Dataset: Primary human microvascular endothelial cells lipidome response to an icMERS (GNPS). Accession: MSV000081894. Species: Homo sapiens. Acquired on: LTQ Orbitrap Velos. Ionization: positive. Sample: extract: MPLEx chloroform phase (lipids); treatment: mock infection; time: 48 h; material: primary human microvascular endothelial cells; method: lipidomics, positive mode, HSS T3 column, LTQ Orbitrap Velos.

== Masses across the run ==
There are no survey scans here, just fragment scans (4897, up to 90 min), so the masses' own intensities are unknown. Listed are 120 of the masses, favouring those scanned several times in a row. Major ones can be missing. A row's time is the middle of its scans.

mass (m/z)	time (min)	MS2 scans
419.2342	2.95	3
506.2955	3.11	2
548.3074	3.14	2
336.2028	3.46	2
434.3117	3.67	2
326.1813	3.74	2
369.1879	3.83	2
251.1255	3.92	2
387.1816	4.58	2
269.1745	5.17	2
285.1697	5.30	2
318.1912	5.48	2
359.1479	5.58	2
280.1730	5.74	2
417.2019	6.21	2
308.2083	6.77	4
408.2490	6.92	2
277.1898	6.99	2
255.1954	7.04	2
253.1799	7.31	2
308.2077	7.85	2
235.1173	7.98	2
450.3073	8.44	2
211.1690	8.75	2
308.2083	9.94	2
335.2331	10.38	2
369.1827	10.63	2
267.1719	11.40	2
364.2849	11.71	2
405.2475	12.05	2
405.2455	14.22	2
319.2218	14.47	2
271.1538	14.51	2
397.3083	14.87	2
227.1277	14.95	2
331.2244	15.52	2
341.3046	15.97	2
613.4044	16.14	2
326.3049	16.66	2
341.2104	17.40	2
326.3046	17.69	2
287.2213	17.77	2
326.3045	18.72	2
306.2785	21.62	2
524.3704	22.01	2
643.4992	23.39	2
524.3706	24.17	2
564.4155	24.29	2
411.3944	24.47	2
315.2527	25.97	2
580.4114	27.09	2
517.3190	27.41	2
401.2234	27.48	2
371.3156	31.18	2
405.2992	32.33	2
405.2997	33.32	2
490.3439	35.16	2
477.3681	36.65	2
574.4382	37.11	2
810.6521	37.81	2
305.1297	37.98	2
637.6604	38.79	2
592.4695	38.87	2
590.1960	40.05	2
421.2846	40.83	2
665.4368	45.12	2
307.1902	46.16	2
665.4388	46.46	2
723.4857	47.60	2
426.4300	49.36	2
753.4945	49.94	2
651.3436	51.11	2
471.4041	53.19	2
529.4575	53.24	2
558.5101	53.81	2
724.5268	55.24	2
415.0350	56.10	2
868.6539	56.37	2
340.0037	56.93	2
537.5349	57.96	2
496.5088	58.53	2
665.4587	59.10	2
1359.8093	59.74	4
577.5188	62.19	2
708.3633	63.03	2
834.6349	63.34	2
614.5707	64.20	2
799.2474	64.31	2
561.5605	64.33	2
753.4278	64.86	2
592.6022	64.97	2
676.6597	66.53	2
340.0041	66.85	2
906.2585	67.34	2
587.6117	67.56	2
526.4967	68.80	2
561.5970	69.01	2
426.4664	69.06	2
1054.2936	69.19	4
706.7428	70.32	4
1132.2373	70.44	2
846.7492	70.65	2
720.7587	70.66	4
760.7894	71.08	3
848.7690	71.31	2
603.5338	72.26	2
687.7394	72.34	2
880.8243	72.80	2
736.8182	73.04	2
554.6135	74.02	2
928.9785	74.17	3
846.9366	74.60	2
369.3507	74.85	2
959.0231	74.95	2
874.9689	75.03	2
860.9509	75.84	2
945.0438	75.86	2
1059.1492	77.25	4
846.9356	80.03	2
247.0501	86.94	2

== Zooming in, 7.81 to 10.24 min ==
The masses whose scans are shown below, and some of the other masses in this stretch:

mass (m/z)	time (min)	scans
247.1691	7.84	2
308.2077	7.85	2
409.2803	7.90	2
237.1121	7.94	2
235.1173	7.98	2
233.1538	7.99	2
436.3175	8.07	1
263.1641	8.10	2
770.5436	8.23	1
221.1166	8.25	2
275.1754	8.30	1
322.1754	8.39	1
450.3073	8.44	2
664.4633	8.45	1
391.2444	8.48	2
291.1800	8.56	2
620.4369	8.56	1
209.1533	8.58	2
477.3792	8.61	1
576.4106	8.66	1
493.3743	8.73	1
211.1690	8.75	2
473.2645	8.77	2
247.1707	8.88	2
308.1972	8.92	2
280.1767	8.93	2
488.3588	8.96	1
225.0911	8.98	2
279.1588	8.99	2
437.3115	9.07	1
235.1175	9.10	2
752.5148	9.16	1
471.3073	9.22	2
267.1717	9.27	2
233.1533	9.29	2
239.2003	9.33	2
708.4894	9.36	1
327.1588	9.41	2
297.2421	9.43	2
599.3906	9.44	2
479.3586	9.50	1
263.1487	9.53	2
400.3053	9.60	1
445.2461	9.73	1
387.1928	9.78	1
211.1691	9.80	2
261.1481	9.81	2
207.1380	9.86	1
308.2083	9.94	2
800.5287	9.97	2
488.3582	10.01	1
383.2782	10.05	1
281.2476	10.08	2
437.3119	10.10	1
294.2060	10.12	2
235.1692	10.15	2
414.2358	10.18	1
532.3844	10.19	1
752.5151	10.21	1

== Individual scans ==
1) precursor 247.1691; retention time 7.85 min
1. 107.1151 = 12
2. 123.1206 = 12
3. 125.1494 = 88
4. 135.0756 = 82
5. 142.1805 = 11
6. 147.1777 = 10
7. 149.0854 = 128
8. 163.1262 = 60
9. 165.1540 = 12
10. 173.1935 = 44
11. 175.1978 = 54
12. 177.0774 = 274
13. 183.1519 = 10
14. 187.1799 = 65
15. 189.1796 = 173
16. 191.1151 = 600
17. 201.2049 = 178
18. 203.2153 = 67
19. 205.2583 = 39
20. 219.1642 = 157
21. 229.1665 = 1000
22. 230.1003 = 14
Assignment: Ion formula C16H23O2+; adduct and structure open. This scan alone may not settle the call. Some main peaks are unassigned, so the spectrum may be mixed.

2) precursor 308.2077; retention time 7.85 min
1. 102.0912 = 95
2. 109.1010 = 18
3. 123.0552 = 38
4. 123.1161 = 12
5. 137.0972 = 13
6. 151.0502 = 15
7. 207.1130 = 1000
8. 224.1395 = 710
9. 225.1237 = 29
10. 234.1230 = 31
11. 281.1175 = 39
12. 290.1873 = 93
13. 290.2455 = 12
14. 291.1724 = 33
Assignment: Formula: undetermined. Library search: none.

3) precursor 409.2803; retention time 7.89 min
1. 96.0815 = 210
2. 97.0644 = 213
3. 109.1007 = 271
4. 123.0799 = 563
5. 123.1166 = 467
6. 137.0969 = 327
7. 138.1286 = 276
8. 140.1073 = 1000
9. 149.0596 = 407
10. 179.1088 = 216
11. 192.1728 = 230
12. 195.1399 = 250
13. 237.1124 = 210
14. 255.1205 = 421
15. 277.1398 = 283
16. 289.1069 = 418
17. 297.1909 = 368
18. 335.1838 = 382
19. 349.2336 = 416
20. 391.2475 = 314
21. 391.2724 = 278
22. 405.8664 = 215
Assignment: Ranked ion formulas (unconfirmed): C21H37N4O4+, score 0.70. If right, neutral C21H36N4O4, [M+H]+. Assuming C21H37N4O4+: fragments: 391.2724 C21H35N4O3+, 297.1909 C14H25N4O3+, 237.1124 C13H17O4+, 149.0596 C9H9O2+, 140.1073 C8H14NO+, 138.1286 C9H16N+, 137.0969 C9H13O+, 123.1166 C9H15+, 123.0799 C8H11O+, 109.1007 C8H13+, 97.0644 C6H9O+, 96.0815 C6H10N+. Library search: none.

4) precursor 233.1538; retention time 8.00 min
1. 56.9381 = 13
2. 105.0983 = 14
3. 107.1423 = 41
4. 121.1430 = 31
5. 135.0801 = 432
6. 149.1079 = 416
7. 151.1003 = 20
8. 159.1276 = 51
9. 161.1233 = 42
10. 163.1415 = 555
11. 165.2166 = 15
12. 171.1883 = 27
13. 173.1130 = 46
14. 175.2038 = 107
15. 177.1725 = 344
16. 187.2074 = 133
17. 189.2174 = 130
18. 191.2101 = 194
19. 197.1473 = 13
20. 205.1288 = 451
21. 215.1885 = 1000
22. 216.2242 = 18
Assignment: Ion formula C15H21O2+; adduct and structure open. This scan alone may not settle the call. Some main peaks are unassigned, so the spectrum may be mixed.

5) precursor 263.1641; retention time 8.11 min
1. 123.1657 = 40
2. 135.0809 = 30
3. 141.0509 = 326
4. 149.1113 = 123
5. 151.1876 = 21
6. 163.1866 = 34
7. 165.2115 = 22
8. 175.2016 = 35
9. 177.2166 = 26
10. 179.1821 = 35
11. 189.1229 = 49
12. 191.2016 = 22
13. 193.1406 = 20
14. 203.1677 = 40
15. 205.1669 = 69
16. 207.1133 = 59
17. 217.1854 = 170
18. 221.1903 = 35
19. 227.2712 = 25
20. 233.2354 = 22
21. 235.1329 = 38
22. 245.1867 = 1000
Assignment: Ion formula C16H23O3+; adduct and structure open. This scan alone may not settle the call. Some main peaks are unassigned, so the spectrum may be mixed.

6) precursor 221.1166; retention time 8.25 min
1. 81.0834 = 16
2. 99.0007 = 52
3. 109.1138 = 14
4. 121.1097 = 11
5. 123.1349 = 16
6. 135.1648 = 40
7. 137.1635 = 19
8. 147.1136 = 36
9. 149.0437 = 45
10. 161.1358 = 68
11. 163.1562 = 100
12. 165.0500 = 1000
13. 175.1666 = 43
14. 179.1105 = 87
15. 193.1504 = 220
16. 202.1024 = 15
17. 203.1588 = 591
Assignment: Ion formula C13H17O3+; adduct and structure open. This scan alone may not settle the call. Some main peaks are unassigned, so the spectrum may be mixed.

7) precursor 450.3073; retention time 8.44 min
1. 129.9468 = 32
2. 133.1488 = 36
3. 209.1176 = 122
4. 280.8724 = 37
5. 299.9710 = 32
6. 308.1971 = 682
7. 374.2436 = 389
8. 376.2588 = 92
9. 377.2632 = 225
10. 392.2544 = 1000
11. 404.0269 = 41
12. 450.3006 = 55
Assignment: Formula: undetermined. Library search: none.

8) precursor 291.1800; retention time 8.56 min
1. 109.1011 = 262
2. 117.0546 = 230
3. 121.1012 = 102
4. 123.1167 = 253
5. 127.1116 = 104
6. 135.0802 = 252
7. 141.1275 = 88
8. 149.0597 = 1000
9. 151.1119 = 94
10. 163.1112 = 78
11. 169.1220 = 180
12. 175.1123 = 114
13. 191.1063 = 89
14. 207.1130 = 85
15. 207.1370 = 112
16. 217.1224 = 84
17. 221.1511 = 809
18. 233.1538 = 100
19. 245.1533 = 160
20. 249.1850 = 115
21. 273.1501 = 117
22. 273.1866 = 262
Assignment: By mass alone: 123.1167 C9H15+, 117.0546 C5H9O3+, 109.1011 C8H13+. Formula: undetermined. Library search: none.

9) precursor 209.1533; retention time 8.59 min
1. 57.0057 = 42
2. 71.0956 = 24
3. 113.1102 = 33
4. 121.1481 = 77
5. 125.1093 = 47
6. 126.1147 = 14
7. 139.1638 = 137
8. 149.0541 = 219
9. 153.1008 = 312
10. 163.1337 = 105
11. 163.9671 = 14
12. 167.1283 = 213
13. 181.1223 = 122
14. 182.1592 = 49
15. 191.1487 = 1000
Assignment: Ion formula C13H21O2+; adduct and structure open. This scan alone may not settle the call. Some main peaks are unassigned, so the spectrum may be mixed.

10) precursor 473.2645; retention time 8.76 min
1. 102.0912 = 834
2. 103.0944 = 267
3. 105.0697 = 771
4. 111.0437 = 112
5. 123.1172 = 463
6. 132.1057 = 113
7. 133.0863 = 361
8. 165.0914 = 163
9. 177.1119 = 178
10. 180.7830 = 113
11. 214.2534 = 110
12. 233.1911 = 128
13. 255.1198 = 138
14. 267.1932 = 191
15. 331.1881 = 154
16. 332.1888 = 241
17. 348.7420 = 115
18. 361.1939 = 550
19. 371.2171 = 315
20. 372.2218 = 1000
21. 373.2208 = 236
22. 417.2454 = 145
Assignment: By mass alone: 133.0863 C6H13O3+, 123.1172 C9H15+, 105.0697 C8H9+. Possible markers: 133.0863 (polyethylene glycol unit). Formula: undetermined. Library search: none.

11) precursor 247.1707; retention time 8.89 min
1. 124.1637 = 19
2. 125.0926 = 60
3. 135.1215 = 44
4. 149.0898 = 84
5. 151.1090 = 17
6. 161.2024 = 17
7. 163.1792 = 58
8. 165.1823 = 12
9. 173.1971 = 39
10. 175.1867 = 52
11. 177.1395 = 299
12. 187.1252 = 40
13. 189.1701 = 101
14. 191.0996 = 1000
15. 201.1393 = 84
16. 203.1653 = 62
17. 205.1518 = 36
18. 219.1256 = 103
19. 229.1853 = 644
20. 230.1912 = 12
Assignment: Ion formula C16H23O2+; adduct and structure open. This scan alone may not settle the call. Some main peaks are unassigned, so the spectrum may be mixed.

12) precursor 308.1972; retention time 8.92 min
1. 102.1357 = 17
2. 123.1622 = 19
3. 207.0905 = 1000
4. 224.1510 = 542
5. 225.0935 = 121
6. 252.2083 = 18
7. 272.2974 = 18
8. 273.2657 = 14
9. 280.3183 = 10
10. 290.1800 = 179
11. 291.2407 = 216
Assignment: Ion formula C16H26N3O3+; adduct and structure open. This scan alone may not settle the call.

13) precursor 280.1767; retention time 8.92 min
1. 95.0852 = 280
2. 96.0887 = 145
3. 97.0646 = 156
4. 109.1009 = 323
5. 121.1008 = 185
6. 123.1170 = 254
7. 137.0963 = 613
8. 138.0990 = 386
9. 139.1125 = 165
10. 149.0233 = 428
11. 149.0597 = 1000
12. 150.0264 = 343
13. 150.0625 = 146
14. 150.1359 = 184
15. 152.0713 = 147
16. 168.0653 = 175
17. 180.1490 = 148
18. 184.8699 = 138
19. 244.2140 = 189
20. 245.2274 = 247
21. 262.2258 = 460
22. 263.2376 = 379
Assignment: By mass alone: 123.1170 C9H15+, 121.1008 C9H13+, 109.1009 C8H13+, 95.0852 C7H11+. Formula: undetermined. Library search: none.

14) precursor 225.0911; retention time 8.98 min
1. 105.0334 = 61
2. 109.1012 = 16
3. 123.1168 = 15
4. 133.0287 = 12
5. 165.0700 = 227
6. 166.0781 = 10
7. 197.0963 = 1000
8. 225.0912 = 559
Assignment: [M+H-H2O]+ of C15H14O3; best candidate, uncertain: methyl 2-hydroxy-2,2-diphenylacetate, COC(=O)C(O)(c1ccccc1)c1ccccc1.
Ranked candidates for C15H14O3 [M+H-H2O]+:
- methyl 2-hydroxy-2,2-diphenylacetate, COC(=O)C(O)(c1ccccc1)c1ccccc1 (0.69)
- other (0.31)
Peak assignments:
- 105.0334 C7H5O+ loss of C8H8O
- 165.0700 C13H9+ loss of C2H4O2
- 197.0963 C14H13O+ loss of CO
- 225.0912 precursor

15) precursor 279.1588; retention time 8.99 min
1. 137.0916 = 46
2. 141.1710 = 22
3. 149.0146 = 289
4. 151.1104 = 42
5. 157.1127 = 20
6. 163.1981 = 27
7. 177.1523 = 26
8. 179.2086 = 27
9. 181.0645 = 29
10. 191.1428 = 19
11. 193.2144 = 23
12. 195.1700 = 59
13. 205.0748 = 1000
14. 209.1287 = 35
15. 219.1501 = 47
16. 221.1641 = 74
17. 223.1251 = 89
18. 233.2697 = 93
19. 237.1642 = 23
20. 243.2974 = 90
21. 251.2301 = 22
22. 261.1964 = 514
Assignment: Ion formula C16H23O4+; adduct and structure open. This scan alone may not settle the call. Some main peaks are unassigned, so the spectrum may be mixed.

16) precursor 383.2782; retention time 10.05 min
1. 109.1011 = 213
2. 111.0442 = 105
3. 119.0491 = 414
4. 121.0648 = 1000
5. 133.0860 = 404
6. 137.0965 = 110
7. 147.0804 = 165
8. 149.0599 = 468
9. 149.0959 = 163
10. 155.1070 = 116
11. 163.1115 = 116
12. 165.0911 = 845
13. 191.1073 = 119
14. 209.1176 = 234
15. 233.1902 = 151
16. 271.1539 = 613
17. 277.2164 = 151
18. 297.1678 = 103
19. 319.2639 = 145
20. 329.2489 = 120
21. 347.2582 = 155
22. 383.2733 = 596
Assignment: [M+H]+ of C22H38O5, probably Triton X-45(n=4), CC(C)(C)CC(C)(C)c1ccc(OCCOCCOCCOCCO)cc1. Likely class: Benzene and substituted derivatives.
Ranked candidates for C22H38O5 [M+H]+:
- Triton X-45(n=4), CC(C)(C)CC(C)(C)c1ccc(OCCOCCOCCOCCO)cc1 (0.73)
- other (0.27)
Peak assignments:
- 109.1011 C8H13+
- 111.0442 C6H7O2+
- 119.0491 C8H7O+
- 121.0648 C8H9O+
- 137.0965 C9H13O+
- 147.0804 C10H11O+
- 149.0599 C9H9O2+
- 149.0959 C10H13O+
- 155.1070 C9H15O2+
- 163.1115 C11H15O+
- 165.0911 C10H13O2+
- 191.1073 C12H15O2+
- 209.1176 C12H17O3+ loss of C10H22O2
- 233.1902 C16H25O+ loss of C6H14O4
- 271.1539 C14H23O5+ loss of C8H16
- 277.2164 C18H29O2+ loss of C4H10O3
- 319.2639 C21H35O2+ loss of CH2O2 + H2O
- 329.2489 C22H33O2+ loss of 3 H2O
- 347.2582 C22H35O3+ loss of 2 H2O

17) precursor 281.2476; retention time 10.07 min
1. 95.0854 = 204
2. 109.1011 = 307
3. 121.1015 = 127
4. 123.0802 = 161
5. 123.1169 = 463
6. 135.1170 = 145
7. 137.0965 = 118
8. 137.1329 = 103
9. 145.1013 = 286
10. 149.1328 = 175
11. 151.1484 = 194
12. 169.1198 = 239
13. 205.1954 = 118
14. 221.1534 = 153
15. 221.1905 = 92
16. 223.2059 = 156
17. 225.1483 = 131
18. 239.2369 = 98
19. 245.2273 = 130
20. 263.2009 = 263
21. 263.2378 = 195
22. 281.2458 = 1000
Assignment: Ion formula probably C18H33O2+.
Peak assignments:
- 95.0854 C7H11+ loss of C11H22O2
- 109.1011 C8H13+ loss of C10H20O2
- 121.1015 C9H13+ loss of C9H20O2
- 123.0802 C8H11O+ loss of C10H22O
- 123.1169 C9H15+ loss of C9H18O2
- 135.1170 C10H15+ loss of C8H18O2
- 137.0965 C9H13O+ loss of C9H20O
- 137.1329 C10H17+ loss of C8H16O2
- 145.1013 C11H13+
- 149.1328 C11H17+ loss of C7H16O2
- 151.1484 C11H19+ loss of C7H14O2
- 205.1954 C15H25+ loss of C3H8O2
- 221.1905 C15H25O+ loss of C3H8O
- 223.2059 C15H27O+ loss of C3H6O
- 239.2369 C16H31O+ loss of C2H2O
- 245.2273 C18H29+ loss of 2 H2O
- 263.2378 C18H31O+ loss of H2O
- 281.2458 precursor

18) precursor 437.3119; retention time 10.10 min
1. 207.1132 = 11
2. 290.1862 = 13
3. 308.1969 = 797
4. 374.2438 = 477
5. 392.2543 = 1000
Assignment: Ion formula probably C23H41N4O4+.
Peak assignments:
- 308.1969 C16H26N3O3+ loss of C7H15NO
- 374.2438 C21H32N3O3+
- 392.2543 C21H34N3O4+ loss of C2H7N

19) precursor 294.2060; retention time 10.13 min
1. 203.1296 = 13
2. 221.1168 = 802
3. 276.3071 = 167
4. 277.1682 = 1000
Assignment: Ion formula C17H28NO3+; adduct and structure open.

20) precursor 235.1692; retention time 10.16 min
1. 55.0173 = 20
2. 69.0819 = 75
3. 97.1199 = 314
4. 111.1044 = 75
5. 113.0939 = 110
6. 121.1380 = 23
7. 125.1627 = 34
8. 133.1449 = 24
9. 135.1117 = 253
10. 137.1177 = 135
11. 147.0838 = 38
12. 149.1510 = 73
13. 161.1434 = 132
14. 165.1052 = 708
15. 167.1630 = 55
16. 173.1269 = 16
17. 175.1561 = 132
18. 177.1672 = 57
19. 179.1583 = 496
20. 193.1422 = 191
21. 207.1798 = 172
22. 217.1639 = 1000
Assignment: Ion formula probably C15H23O2+. Some main peaks are unassigned, so the spectrum may be mixed.

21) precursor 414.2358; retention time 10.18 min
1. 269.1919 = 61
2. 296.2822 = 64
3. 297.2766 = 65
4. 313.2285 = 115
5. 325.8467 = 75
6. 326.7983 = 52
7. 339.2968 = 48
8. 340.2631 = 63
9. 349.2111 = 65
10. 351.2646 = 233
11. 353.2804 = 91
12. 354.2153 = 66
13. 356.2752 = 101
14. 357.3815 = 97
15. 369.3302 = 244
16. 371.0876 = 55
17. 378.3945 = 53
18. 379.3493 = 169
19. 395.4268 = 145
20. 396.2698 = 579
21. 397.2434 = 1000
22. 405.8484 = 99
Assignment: Ion formula C21H33N3NaO4+; adduct and structure open. Another ion of the same compound would help confirm this.

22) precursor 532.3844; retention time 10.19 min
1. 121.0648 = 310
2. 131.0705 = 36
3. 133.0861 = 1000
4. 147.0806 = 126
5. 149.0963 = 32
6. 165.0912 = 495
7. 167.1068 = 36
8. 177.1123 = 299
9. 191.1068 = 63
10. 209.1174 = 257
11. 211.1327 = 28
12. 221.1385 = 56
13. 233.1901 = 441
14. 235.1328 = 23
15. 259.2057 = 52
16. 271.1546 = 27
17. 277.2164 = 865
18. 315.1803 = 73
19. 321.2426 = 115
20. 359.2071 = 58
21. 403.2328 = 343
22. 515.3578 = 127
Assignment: [M+NH4]+ of C28H50O8, probably CC(C)(C)CC(C)(C)c1ccc(OCCOCCOCCOCCOCCOCCOCCO)cc1. Likely class: Benzene and substituted derivatives.
Ranked candidates for C28H50O8 [M+NH4]+:
- CC(C)(C)CC(C)(C)c1ccc(OCCOCCOCCOCCOCCOCCOCCO)cc1 (0.74)
- other (0.26)
Peak assignments:
- 121.0648 C8H9O+
- 147.0806 C10H11O+
- 165.0912 C10H13O2+
- 191.1068 C12H15O2+
- 209.1174 C12H17O3+
- 233.1901 C16H25O+
- 259.2057 C18H27O+
- 277.2164 C18H29O2+
- 315.1803 C16H27O6+
- 359.2071 C18H31O7+ loss of C10H23NO
- 403.2328 C20H35O8+ loss of C8H19N
- 515.3578 C28H51O8+ loss of NH3

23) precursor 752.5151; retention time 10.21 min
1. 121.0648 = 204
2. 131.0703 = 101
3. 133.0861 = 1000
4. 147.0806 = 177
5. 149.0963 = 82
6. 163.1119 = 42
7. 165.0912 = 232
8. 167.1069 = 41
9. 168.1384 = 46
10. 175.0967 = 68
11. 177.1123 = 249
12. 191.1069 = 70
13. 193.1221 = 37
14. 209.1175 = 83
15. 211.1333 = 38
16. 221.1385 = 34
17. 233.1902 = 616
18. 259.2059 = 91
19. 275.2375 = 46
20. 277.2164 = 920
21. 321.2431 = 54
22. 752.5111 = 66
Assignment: Tentatively CC(C)(C)CC(C)(C)c1ccc(OCCOCCOCCOCCOCCOCCOCCOCCOCCOCCOCCOCCO)cc1 or a related isomer (C38H70O13, [M+NH4]+).
Ranked candidates for C38H70O13 [M+NH4]+:
- CC(C)(C)CC(C)(C)c1ccc(OCCOCCOCCOCCOCCOCCOCCOCCOCCOCCOCCOCCO)cc1 (0.25)
- CCCCCCCCc1ccc(OCCOCCOCCOCCOCCOCCOCCOCCOCCOCCOCCOCCO)cc1 (0.17)
- other (0.58)
Peak assignments:
- 121.0648 C8H9O+
- 131.0703 C6H11O3+
- 133.0861 C6H13O3+
- 147.0806 C10H11O+
- 149.0963 C10H13O+
- 163.1119 C11H15O+
- 165.0912 C10H13O2+
- 167.1069 C10H15O2+
- 168.1384 C10H18NO+
- 175.0967 C8H15O4+
- 177.1123 C8H17O4+
- 191.1069 C12H15O2+
- 209.1175 C12H17O3+
- 233.1902 C16H25O+
- 259.2059 C18H27O+
- 275.2375 C19H31O+
- 277.2164 C18H29O2+
- 321.2431 C20H33O3+
- 752.5111 precursor

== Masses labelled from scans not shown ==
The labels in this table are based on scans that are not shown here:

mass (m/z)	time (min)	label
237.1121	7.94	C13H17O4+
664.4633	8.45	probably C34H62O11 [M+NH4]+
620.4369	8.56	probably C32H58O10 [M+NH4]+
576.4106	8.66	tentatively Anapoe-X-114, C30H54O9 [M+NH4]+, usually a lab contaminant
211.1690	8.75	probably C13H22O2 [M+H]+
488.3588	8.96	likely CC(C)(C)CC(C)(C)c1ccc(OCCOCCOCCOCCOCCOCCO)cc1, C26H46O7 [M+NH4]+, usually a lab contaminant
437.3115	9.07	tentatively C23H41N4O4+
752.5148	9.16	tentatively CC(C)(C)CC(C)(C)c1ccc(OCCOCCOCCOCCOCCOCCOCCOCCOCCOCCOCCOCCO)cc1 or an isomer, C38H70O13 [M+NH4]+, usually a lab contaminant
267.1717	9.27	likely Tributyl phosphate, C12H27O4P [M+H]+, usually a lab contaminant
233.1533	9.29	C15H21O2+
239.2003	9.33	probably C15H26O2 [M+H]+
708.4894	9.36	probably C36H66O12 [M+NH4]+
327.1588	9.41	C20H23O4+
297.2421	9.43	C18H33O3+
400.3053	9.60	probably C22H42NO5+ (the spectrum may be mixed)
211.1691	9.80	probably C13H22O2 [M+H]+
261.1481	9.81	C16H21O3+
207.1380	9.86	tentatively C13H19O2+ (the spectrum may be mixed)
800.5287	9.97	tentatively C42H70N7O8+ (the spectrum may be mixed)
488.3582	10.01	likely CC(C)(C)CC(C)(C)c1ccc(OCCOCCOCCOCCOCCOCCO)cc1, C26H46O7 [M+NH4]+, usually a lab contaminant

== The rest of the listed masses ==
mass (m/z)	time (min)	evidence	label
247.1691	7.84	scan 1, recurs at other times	probably C16H23O2+ (the spectrum may be mixed) (perhaps background, or a peak's tail)
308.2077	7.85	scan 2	unknown
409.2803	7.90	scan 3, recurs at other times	unknown (perhaps background, or a peak's tail)
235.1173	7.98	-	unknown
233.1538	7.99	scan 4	probably C15H21O2+ (the spectrum may be mixed)
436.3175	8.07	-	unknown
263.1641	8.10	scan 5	probably C16H23O3+ (the spectrum may be mixed)
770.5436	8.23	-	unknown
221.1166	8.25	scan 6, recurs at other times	probably C13H17O3+ (the spectrum may be mixed) (perhaps background, or a peak's tail)
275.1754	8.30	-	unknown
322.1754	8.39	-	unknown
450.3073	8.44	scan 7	unknown
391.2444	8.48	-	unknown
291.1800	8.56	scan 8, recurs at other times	unknown (perhaps background, or a peak's tail)
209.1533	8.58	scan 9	probably C13H21O2+ (the spectrum may be mixed)
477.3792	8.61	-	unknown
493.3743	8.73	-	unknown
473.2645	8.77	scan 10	unknown
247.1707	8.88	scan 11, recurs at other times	probably C16H23O2+ (the spectrum may be mixed) (perhaps background, or a peak's tail)
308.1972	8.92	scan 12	probably C16H26N3O3+
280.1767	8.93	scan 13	unknown
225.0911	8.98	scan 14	tentatively methyl 2-hydroxy-2,2-diphenylacetate, C15H14O3 [M+H-H2O]+
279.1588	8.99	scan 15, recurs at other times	probably C16H23O4+ (the spectrum may be mixed) (perhaps background, or a peak's tail)
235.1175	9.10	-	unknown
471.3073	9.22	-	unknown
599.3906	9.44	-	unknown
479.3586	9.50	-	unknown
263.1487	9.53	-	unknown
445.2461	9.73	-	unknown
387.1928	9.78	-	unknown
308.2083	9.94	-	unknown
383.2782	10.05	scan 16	likely Triton X-45(n=4), C22H38O5 [M+H]+, usually a lab contaminant
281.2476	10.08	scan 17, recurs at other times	tentatively C18H33O2+ (perhaps background, or a peak's tail)
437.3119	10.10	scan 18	tentatively C23H41N4O4+
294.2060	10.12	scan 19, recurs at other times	probably C17H28NO3+ (perhaps background, or a peak's tail)
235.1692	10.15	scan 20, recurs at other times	tentatively C15H23O2+ (the spectrum may be mixed) (perhaps background, or a peak's tail)
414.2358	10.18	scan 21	probably C21H33N3NaO4+
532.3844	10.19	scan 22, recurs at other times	likely CC(C)(C)CC(C)(C)c1ccc(OCCOCCOCCOCCOCCOCCOCCO)cc1, C28H50O8 [M+NH4]+, usually a lab contaminant (perhaps background, or a peak's tail)
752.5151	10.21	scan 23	tentatively CC(C)(C)CC(C)(C)c1ccc(OCCOCCOCCOCCOCCOCCOCCOCCOCCOCCOCCOCCO)cc1 or an isomer, C38H70O13 [M+NH4]+, usually a lab contaminant